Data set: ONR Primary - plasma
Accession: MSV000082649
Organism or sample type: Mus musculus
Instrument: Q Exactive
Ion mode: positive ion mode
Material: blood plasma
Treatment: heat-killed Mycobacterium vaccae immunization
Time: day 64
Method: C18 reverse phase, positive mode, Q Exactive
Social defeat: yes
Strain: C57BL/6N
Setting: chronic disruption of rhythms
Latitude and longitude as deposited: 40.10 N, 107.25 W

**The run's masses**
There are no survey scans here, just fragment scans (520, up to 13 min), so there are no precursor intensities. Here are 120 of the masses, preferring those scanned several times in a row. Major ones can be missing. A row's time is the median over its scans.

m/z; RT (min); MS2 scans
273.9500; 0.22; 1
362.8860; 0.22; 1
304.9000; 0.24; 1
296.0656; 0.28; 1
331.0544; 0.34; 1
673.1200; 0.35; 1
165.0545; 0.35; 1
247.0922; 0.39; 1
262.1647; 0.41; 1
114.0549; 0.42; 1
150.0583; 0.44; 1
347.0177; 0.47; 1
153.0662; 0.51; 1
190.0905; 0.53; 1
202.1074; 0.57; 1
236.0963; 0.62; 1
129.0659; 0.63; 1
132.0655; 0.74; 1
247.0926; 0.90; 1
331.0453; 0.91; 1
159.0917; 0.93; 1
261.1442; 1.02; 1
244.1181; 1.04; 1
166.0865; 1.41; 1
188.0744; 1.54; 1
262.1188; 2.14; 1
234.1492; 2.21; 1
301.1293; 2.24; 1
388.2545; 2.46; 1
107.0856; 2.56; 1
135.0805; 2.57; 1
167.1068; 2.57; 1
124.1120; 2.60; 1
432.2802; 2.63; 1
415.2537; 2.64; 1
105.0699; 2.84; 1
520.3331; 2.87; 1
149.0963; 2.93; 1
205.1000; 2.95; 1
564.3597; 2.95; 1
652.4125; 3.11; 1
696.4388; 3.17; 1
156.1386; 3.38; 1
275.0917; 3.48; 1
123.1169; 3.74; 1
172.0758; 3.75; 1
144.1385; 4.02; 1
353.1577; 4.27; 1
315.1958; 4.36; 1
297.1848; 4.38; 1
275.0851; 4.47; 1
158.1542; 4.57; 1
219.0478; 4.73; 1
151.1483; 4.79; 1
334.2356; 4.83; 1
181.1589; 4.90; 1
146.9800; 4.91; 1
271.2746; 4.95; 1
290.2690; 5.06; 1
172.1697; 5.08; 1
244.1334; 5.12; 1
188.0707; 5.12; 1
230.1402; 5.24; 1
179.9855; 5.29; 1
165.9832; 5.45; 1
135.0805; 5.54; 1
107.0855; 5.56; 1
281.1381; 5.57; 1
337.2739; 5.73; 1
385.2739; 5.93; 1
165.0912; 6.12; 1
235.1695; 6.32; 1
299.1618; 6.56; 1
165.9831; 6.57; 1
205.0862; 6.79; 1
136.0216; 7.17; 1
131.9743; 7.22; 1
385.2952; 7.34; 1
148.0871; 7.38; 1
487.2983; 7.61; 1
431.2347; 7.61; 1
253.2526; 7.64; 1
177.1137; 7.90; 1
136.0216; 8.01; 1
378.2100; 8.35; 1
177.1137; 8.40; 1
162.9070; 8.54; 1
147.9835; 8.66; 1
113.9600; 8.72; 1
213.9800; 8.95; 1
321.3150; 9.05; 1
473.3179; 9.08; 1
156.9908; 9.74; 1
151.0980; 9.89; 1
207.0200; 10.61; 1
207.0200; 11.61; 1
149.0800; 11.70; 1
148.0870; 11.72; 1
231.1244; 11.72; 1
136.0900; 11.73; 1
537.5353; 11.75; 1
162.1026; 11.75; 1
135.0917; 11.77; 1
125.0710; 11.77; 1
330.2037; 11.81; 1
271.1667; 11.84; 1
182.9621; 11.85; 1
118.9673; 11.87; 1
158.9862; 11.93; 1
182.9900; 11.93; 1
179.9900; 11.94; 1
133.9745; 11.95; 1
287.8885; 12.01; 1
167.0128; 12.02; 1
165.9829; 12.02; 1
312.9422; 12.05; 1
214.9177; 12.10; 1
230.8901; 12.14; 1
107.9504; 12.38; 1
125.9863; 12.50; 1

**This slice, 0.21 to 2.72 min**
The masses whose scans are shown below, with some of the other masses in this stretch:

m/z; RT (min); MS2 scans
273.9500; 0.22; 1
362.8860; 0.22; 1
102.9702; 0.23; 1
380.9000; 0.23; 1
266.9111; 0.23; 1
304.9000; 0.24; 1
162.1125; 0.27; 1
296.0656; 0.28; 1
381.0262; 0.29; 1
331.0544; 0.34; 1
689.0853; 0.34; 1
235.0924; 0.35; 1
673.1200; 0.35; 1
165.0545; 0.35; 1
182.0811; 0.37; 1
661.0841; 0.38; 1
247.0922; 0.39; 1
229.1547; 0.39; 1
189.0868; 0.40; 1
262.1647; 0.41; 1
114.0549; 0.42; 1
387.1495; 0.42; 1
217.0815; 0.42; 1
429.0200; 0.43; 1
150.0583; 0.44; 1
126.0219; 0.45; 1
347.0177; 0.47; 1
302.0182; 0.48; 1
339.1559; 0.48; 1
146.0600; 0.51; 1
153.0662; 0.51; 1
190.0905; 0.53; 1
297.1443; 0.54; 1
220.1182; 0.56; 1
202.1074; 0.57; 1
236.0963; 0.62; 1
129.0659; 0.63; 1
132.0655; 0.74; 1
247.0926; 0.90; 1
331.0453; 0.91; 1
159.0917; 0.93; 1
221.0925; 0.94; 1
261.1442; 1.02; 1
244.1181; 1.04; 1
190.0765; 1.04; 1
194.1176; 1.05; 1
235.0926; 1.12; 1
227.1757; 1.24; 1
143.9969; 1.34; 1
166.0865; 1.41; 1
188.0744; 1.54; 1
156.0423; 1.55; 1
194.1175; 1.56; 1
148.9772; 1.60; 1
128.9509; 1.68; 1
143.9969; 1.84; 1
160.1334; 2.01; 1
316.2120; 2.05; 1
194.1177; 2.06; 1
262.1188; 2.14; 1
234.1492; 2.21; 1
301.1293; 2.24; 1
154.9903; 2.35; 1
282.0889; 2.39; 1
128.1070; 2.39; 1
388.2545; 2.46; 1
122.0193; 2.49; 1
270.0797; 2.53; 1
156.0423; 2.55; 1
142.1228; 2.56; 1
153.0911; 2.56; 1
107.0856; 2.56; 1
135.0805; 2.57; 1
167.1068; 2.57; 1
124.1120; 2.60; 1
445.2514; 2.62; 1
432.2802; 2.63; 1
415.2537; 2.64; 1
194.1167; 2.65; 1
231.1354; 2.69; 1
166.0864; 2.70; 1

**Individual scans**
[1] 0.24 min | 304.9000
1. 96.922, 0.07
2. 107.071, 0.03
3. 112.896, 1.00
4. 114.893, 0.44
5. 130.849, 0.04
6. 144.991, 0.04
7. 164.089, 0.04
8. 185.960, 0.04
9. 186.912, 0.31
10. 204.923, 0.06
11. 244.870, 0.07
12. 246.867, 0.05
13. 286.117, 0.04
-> Likely inorganic or metal-containing ion. (p = 0.65)

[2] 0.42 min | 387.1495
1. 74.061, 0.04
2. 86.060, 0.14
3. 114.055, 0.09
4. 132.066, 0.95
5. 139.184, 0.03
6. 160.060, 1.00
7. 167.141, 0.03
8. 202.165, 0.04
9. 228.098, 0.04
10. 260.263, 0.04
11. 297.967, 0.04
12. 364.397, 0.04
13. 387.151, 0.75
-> By mass alone: 160.060 C6H10NO4+, 132.066 C5H10NO3+, 114.055 C5H8NO2+, 86.060 C4H8NO+. No formula scored well. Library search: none.

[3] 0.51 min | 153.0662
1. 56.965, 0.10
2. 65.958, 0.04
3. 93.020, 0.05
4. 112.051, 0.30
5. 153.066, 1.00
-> Tentative composition C7H9N2O2+.

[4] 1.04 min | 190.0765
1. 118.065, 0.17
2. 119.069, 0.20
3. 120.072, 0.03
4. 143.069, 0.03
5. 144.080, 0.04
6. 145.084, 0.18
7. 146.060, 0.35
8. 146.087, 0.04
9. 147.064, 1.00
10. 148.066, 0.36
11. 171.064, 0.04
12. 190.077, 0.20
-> Likely siloxane background ion. (p = 0.95)

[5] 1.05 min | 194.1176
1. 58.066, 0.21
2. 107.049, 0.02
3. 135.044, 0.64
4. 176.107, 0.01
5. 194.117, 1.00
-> Tentatively (4-carboxyphenyl)methyl-trimethylazanium, C[N+](C)(C)Cc1ccc(C(=O)O)cc1 (C11H16NO2, [M]+). (p = 0.58).
Ranked candidates for C11H16NO2 [M]+: (4-carboxyphenyl)methyl-trimethylazanium, C[N+](C)(C)Cc1ccc(C(=O)O)cc1 0.58; (3-carboxyphenyl)methyl-trimethylazanium, C[N+](C)(C)Cc1cccc(C(=O)O)c1 0.06; not listed 0.36
Peak formulas, by exact mass: 58.066: C3H8N+; 135.044: C8H7O2+; 194.117: C11H16NO2+ precursor

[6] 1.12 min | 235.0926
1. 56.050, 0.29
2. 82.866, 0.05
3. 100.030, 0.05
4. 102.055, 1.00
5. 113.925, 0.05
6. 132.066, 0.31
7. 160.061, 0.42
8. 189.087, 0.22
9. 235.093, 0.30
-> [M+H]+ of C8H14N2O6, probably Ethylenediaminetriacetic acid, O=C(O)CNCCN(CC(=O)O)CC(=O)O. (p = 0.70). Likely class: Carboxylic acids and derivatives.
Ranked candidates for C8H14N2O6 [M+H]+: Ethylenediaminetriacetic acid, O=C(O)CNCCN(CC(=O)O)CC(=O)O 0.70; not listed 0.30
Peak formulas, by exact mass: 56.050: C3H6N+; 102.055: C4H8NO2+; 132.066: C5H10NO3+; 160.061: C6H10NO4+; 189.087: C7H13N2O4+; 235.093: C8H15N2O6+ precursor

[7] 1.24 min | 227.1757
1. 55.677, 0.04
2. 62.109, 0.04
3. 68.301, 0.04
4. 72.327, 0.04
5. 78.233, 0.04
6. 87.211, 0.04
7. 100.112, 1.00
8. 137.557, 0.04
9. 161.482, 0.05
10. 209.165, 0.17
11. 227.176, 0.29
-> Tentatively 1,8-diazacyclotetradecane-2,7-dione, O=C1CCCCC(=O)NCCCCCCN1 (C12H22N2O2, [M+H]+). (p = 0.64).
Ranked candidates for C12H22N2O2 [M+H]+: 1,8-diazacyclotetradecane-2,7-dione, O=C1CCCCC(=O)NCCCCCCN1 0.64; not listed 0.36
Peak formulas, by exact mass: 100.112: C6H14N+; 209.165: C12H21N2O+; 227.176: C12H23N2O2+ precursor

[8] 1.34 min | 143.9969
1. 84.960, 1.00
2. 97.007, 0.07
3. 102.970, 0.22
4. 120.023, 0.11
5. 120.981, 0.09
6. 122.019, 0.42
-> Likely inorganic or metal-containing ion. A better scan would help confirm this. (p = 0.78)

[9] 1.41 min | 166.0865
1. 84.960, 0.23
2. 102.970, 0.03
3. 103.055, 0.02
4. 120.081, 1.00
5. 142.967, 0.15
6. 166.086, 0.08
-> Likely formula C9H11NO2 ([M+H]+, ion C9H12NO2+). A better scan would help confirm this. (p = 0.91).
Ranked candidates for C9H11NO2 [M+H]+: Atrolactamide, CC(O)(C(N)=O)c1ccccc1 0.10; Phenylalanine, NC(Cc1ccccc1)C(=O)O 0.03; not listed 0.87
Peak formulas, by exact mass: 120.081: C8H10N+; 166.086: C9H12NO2+ precursor

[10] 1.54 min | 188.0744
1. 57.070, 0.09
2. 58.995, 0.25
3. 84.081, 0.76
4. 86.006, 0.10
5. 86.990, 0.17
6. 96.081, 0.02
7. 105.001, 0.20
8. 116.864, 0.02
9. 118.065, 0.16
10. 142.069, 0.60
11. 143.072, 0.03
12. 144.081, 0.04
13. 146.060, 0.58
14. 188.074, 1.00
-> Likely formula C8H13NO2S ([M+H]+, ion C8H14NO2S+). (p = 0.88). Likely class: Carboxylic acids and derivatives.
Ranked candidates for C8H13NO2S [M+H]+: 2-butan-2-yl-4,5-dihydro-1,3-thiazole-4-carboxylic acid, CCC(C)C1=NC(C(=O)O)CS1 0.34; CCCCC1=NC(C(=O)O)CS1 (in silico) 0.11; not listed 0.55
Peak formulas, by exact mass: 57.070: C4H9+; 58.995: C2H3S+; 84.081: C5H10N+; 86.006: C3H4NS+; 86.990: C3H3OS+; 105.001: C3H5O2S+; 118.065: C8H8N+; 142.069: C7H12NS+; 188.074: C8H14NO2S+ precursor

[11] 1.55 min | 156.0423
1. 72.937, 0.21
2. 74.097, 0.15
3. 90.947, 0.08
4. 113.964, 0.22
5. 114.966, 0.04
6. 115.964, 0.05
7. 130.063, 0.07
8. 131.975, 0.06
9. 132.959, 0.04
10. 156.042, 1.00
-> Tentative composition C8H7NNaO+. This ion alone may not settle the call.

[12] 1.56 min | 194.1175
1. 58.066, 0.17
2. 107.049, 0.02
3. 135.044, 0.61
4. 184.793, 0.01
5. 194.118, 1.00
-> Tentatively (4-carboxyphenyl)methyl-trimethylazanium, C[N+](C)(C)Cc1ccc(C(=O)O)cc1 (C11H16NO2, [M]+). (p = 0.58).
Ranked candidates for C11H16NO2 [M]+: (4-carboxyphenyl)methyl-trimethylazanium, C[N+](C)(C)Cc1ccc(C(=O)O)cc1 0.58; (3-carboxyphenyl)methyl-trimethylazanium, C[N+](C)(C)Cc1cccc(C(=O)O)c1 0.06; not listed 0.36
Peak formulas, by exact mass: 58.066: C3H8N+; 135.044: C8H7O2+; 194.118: C11H16NO2+ precursor

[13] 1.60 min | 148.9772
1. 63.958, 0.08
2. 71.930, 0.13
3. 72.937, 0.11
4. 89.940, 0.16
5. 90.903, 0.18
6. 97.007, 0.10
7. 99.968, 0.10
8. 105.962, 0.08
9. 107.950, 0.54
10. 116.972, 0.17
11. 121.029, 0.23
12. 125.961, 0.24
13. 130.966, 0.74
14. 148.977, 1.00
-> Likely inorganic or metal-containing ion. (p = 0.80)

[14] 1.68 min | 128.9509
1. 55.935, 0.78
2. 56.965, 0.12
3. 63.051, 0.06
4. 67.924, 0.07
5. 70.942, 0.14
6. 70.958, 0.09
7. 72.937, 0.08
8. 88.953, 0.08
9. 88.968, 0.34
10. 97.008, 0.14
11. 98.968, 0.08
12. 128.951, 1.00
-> Likely inorganic or metal-containing ion. (p = 0.80)

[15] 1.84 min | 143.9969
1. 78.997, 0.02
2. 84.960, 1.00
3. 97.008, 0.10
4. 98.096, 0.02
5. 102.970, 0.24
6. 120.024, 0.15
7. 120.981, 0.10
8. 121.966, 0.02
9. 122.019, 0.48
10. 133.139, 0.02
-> Likely inorganic or metal-containing ion. A better scan would help confirm this. (p = 0.78)

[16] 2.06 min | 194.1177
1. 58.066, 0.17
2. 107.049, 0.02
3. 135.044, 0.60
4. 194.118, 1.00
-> Tentatively (4-carboxyphenyl)methyl-trimethylazanium, C[N+](C)(C)Cc1ccc(C(=O)O)cc1 (C11H16NO2, [M]+). (p = 0.58).
Ranked candidates for C11H16NO2 [M]+: (4-carboxyphenyl)methyl-trimethylazanium, C[N+](C)(C)Cc1ccc(C(=O)O)cc1 0.58; (3-carboxyphenyl)methyl-trimethylazanium, C[N+](C)(C)Cc1cccc(C(=O)O)c1 0.06; not listed 0.36
Peak formulas, by exact mass: 58.066: C3H8N+; 135.044: C8H7O2+; 194.118: C11H16NO2+ precursor

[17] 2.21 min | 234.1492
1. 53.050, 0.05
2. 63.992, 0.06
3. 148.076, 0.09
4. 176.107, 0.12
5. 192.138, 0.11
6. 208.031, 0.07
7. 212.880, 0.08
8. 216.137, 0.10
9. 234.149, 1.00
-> The ion is C14H20NO2+. A better scan would help confirm this.

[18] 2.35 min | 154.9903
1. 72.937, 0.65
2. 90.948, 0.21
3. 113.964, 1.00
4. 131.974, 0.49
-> Likely inorganic or metal-containing ion. (p = 0.80)

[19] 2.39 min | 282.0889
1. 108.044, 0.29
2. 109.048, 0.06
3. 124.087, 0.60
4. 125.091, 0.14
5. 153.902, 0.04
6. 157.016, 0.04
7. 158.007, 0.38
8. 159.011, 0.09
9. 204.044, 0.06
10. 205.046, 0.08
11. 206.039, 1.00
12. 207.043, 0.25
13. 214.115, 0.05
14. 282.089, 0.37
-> By mass alone: 124.087 C6H10N3+, 108.044 C6H6NO+. No formula scored well. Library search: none.

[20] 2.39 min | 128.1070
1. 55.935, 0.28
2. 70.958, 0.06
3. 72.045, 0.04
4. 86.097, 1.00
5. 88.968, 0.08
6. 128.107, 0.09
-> Likely formula C7H13NO ([M+H]+, ion C7H14NO+). (p = 0.73).
Ranked candidates for C7H13NO [M+H]+: 1-acetylpiperidine, CC(=O)N1CCCCC1 0.42; N-[(E)-pent-1-enyl]acetamide, CCCC=CNC(C)=O 0.17; N-[(E)-pent-2-en-2-yl]acetamide, CCC=C(C)NC(C)=O 0.06; N-[(E)-pent-2-en-3-yl]acetamide, CC=C(CC)NC(C)=O 0.04; not listed 0.31
Peak formulas, by exact mass: 86.097: C5H12N+; 128.107: C7H14NO+ precursor

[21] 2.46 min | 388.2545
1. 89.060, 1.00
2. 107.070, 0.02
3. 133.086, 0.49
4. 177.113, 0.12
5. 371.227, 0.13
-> [M+NH4]+ of C16H34O9, probably Octaethylene glycol, OCCOCCOCCOCCOCCOCCOCCOCCO. (p = 0.89). Likely class: Organooxygen compounds.
Ranked candidates for C16H34O9 [M+NH4]+: Octaethylene glycol, OCCOCCOCCOCCOCCOCCOCCOCCO 0.89; not listed 0.11
Peak formulas, by exact mass: 89.060: C4H9O2+; 133.086: C6H13O3+; 177.113: C8H17O4+; 371.227: C16H35O9+

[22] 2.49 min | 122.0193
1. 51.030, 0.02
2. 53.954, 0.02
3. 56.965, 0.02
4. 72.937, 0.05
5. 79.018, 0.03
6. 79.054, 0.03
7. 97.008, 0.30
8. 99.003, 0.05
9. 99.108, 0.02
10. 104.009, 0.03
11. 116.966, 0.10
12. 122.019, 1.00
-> Precursor loses H2O to 104.009. No formula scored well. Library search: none.

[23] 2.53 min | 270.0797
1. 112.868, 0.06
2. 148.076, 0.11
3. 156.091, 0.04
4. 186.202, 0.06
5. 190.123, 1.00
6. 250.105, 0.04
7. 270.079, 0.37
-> Tentative composition C12H16NO4S+. (p = 0.50).
Peak formulas, by exact mass: 148.076: C9H10NO+; 190.123: C12H16NO+; 270.079: C12H16NO4S+ precursor

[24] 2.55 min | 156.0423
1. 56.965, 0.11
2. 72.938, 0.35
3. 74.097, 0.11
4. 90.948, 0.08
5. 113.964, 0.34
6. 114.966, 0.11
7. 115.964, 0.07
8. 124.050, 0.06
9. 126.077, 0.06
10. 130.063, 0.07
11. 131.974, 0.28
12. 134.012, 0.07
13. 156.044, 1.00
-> No formula scored well. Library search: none.

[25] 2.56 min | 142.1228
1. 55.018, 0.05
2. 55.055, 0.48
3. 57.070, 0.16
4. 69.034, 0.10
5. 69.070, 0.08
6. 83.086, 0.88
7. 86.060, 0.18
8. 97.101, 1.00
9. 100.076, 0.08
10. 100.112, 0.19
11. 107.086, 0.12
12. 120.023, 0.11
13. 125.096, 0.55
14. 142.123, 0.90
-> The ion is C8H16NO+. (p = 1.00).
Peak formulas, by exact mass: 55.018: C3H3O+; 55.055: C4H7+; 57.070: C4H9+; 69.034: C4H5O+; 69.070: C5H9+; 83.086: C6H11+; 86.060: C4H8NO+; 97.101: C7H13+; 100.076: C5H10NO+; 100.112: C6H14N+; 107.086: C8H11+; 125.096: C8H13O+; 142.123: C8H16NO+ precursor

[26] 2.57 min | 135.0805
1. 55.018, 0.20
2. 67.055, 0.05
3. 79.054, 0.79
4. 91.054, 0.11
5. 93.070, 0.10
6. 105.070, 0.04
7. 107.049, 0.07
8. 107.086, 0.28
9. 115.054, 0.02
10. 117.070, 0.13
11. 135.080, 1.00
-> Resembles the [M+H]+ spectrum of 4-Phenyl-3-buten-2-one (CC(=O)C=Cc1ccccc1, m/z 147.0804); the precursor differs by -C. 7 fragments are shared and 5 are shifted. That gives C9H10O ([M+H]+). The scaffold is a hypothesis.
Peak formulas, by exact mass: 55.018: C3H3O+; 67.055: C5H7+; 79.054: C6H7+; 91.054: C7H7+; 93.070: C7H9+; 105.070: C8H9+; 107.049: C7H7O+; 107.086: C8H11+; 117.070: C9H9+; 135.080: C9H11O+ precursor

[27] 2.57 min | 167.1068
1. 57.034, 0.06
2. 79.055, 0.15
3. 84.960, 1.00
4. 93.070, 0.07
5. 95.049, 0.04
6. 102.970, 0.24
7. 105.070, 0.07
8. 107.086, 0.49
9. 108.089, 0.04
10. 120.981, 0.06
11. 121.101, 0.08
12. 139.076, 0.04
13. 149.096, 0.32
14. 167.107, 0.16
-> The ion is C10H15O2+. Some main peaks are unassigned, so the spectrum may be mixed.

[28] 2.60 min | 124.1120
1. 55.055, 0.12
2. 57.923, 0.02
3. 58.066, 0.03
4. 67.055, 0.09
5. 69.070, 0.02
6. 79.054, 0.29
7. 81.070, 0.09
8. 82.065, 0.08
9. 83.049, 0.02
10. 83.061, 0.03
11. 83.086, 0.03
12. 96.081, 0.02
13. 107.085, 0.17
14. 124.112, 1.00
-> The ion is C8H14N+. (p = 0.95).
Peak formulas, by exact mass: 55.055: C4H7+; 58.066: C3H8N+; 67.055: C5H7+; 69.070: C5H9+; 79.054: C6H7+; 81.070: C6H9+; 82.065: C5H8N+; 83.086: C6H11+; 96.081: C6H10N+; 107.085: C8H11+; 124.112: C8H14N+ precursor

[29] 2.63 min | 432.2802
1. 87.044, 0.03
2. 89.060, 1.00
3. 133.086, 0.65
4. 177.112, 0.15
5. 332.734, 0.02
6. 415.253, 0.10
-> [M+NH4]+ of C18H38O10, probably Nonaethylene glycol, OCCOCCOCCOCCOCCOCCOCCOCCOCCO. (p = 0.88). Likely class: Organooxygen compounds.
Ranked candidates for C18H38O10 [M+NH4]+: Nonaethylene glycol, OCCOCCOCCOCCOCCOCCOCCOCCOCCO 0.88; not listed 0.12
Peak formulas, by exact mass: 89.060: C4H9O2+; 133.086: C6H13O3+; 177.112: C8H17O4+; 415.253: C18H39O10+

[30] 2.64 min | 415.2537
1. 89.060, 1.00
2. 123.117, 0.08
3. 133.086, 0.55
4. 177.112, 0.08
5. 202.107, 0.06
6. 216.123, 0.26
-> Elutes with scan 29, and together they fit one molecule, C18H38O10, as [M+NH4]+ there and [M+H]+ here. [M+H]+ of C18H38O10, probably Nonaethylene glycol, OCCOCCOCCOCCOCCOCCOCCOCCOCCO. (p = 0.72).
Ranked candidates for C18H38O10 [M+H]+: Nonaethylene glycol, OCCOCCOCCOCCOCCOCCOCCOCCOCCO 0.72; not listed 0.28
Peak formulas, by exact mass: 89.060: C4H9O2+; 123.117: C9H15+; 133.086: C6H13O3+; 177.112: C8H17O4+

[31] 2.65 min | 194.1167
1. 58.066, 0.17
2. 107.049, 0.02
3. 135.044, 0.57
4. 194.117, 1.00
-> Tentatively (4-carboxyphenyl)methyl-trimethylazanium, C[N+](C)(C)Cc1ccc(C(=O)O)cc1 (C11H16NO2, [M]+). (p = 0.58).
Ranked candidates for C11H16NO2 [M]+: (4-carboxyphenyl)methyl-trimethylazanium, C[N+](C)(C)Cc1ccc(C(=O)O)cc1 0.58; (3-carboxyphenyl)methyl-trimethylazanium, C[N+](C)(C)Cc1cccc(C(=O)O)c1 0.06; not listed 0.36
Peak formulas, by exact mass: 58.066: C3H8N+; 135.044: C8H7O2+; 194.117: C11H16NO2+ precursor

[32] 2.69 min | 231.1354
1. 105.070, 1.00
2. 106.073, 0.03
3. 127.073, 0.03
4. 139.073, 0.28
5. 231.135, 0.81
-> Tentatively 2-N-[(2-methylphenyl)methyl]-1,3,5-triazine-2,4,6-triamine, Cc1ccccc1CNc1nc(N)nc(N)n1 (C11H14N6, [M+H]+). (p = 0.51). Likely class: Benzene and substituted derivatives.
Ranked candidates for C11H14N6 [M+H]+: 2-N-[(2-methylphenyl)methyl]-1,3,5-triazine-2,4,6-triamine, Cc1ccccc1CNc1nc(N)nc(N)n1 0.51; 2-N-[(4-methylphenyl)methyl]-1,3,5-triazine-2,4,6-triamine, Cc1ccc(CNc2nc(N)nc(N)n2)cc1 0.04; not listed 0.45

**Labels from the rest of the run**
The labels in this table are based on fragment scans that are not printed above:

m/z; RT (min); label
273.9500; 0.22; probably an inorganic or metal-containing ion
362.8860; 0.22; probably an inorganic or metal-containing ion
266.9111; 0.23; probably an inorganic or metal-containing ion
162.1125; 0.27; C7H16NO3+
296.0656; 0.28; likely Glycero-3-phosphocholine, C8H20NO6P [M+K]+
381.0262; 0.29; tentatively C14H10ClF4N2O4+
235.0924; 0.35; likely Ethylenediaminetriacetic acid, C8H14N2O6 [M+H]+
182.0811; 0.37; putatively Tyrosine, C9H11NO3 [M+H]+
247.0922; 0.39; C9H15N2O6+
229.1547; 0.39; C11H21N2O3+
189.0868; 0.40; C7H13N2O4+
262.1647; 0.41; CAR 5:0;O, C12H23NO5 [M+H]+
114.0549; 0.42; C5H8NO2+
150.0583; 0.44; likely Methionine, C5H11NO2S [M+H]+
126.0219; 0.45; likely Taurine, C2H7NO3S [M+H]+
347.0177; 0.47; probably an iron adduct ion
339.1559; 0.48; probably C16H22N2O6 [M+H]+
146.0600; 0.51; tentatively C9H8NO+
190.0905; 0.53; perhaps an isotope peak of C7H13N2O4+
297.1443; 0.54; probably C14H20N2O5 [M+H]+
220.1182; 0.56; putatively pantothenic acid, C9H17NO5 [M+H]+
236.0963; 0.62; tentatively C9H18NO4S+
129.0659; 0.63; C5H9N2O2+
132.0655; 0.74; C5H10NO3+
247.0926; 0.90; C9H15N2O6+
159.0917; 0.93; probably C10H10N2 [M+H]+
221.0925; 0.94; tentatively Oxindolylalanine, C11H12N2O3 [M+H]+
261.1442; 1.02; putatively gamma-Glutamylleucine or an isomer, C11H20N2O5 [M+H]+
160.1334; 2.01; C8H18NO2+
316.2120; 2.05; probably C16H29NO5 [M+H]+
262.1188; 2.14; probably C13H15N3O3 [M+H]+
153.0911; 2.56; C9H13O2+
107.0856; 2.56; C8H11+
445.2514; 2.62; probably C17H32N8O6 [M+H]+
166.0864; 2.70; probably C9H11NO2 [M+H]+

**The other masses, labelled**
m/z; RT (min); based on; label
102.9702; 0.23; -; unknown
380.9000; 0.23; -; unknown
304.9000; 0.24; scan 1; probably an inorganic or metal-containing ion
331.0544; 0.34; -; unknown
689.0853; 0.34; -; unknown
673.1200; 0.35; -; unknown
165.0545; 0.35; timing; probably [M+H-NH3]+ of the molecule that gives 182.0811 (putatively Tyrosine)
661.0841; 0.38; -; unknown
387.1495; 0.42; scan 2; unknown
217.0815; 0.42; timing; probably [M+H-H2O]+ of the molecule that gives 235.0924 (likely Ethylenediaminetriacetic acid)
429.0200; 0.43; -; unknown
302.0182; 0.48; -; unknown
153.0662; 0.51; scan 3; tentatively C7H9N2O2+
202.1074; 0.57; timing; probably [M+H-H2O]+ of the molecule that gives 220.1182 (putatively pantothenic acid)
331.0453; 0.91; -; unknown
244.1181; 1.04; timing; probably [M+H-NH3]+ of the molecule that gives 261.1442 (putatively gamma-Glutamylleucine or an isomer)
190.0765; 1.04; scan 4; probably a siloxane background ion
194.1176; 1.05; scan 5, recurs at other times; tentatively (4-carboxyphenyl)methyl-trimethylazanium, C11H16NO2 [M]+, usually a lab contaminant (perhaps background, or a peak's tail)
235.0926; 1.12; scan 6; likely Ethylenediaminetriacetic acid, C8H14N2O6 [M+H]+
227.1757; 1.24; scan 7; tentatively 1,8-diazacyclotetradecane-2,7-dione, C12H22N2O2 [M+H]+, usually a lab contaminant
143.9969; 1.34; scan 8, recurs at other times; probably an inorganic or metal-containing ion (perhaps background, or a peak's tail)
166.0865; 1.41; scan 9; probably C9H11NO2 [M+H]+
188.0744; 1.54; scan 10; probably C8H13NO2S [M+H]+
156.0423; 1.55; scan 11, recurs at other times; tentatively C8H7NNaO+ (perhaps background, or a peak's tail)
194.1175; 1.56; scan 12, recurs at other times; tentatively (4-carboxyphenyl)methyl-trimethylazanium, C11H16NO2 [M]+, usually a lab contaminant (perhaps background, or a peak's tail)
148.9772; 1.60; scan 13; probably an inorganic or metal-containing ion
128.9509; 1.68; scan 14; probably an inorganic or metal-containing ion
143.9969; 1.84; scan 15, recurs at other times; probably an inorganic or metal-containing ion (perhaps background, or a peak's tail)
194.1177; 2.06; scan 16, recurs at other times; tentatively (4-carboxyphenyl)methyl-trimethylazanium, C11H16NO2 [M]+, usually a lab contaminant (perhaps background, or a peak's tail)
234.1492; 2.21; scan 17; probably C14H20NO2+
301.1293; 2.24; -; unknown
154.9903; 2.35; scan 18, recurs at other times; probably an inorganic or metal-containing ion (perhaps background, or a peak's tail)
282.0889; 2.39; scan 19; unknown
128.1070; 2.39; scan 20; probably C7H13NO [M+H]+
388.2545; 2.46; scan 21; likely Octaethylene glycol, C16H34O9 [M+NH4]+, usually a lab contaminant
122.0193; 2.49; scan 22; unknown
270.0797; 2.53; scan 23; tentatively C12H16NO4S+
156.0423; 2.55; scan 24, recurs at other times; unknown (perhaps background, or a peak's tail)
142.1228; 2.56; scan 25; C8H16NO+
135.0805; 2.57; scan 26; probably C9H10O [M+H]+
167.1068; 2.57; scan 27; probably C10H15O2+ (the spectrum may be mixed)
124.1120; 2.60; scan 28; C8H14N+
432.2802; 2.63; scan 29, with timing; probably [M+NH4]+ of the molecule that gives 415.2537 (likely Nonaethylene glycol), usually a lab contaminant
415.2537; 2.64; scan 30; likely Nonaethylene glycol, C18H38O10 [M+H]+, usually a lab contaminant
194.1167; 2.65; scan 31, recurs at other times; tentatively (4-carboxyphenyl)methyl-trimethylazanium, C11H16NO2 [M]+, usually a lab contaminant (perhaps background, or a peak's tail)
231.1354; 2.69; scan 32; tentatively 2-N-[(2-methylphenyl)methyl]-1,3,5-triazine-2,4,6-triamine, C11H14N6 [M+H]+

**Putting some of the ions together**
- At 0.35 min, 2 masses probably come from one molecule, likely Ethylenediaminetriacetic acid (C8H14N2O6): 235.0924 [M+H]+ and 217.0815 [M+H-H2O]+.
- At 0.37 min, 2 masses probably come from one molecule, putatively Tyrosine (C9H11NO3): 182.0811 [M+H]+ and 165.0545 [M+H-NH3]+.
- At 0.56 min, 2 masses probably come from one molecule, putatively pantothenic acid (C9H17NO5): 220.1182 [M+H]+ and 202.1074 [M+H-H2O]+.
- At 1.02 min, 2 masses probably come from one molecule, putatively gamma-Glutamylleucine or an isomer (C11H20N2O5): 261.1442 [M+H]+ and 244.1181 [M+H-NH3]+.
- At 2.64 min, 2 masses probably come from one molecule, likely Nonaethylene glycol (C18H38O10), usually a lab contaminant: 415.2537 [M+H]+ and 432.2802 [M+NH4]+.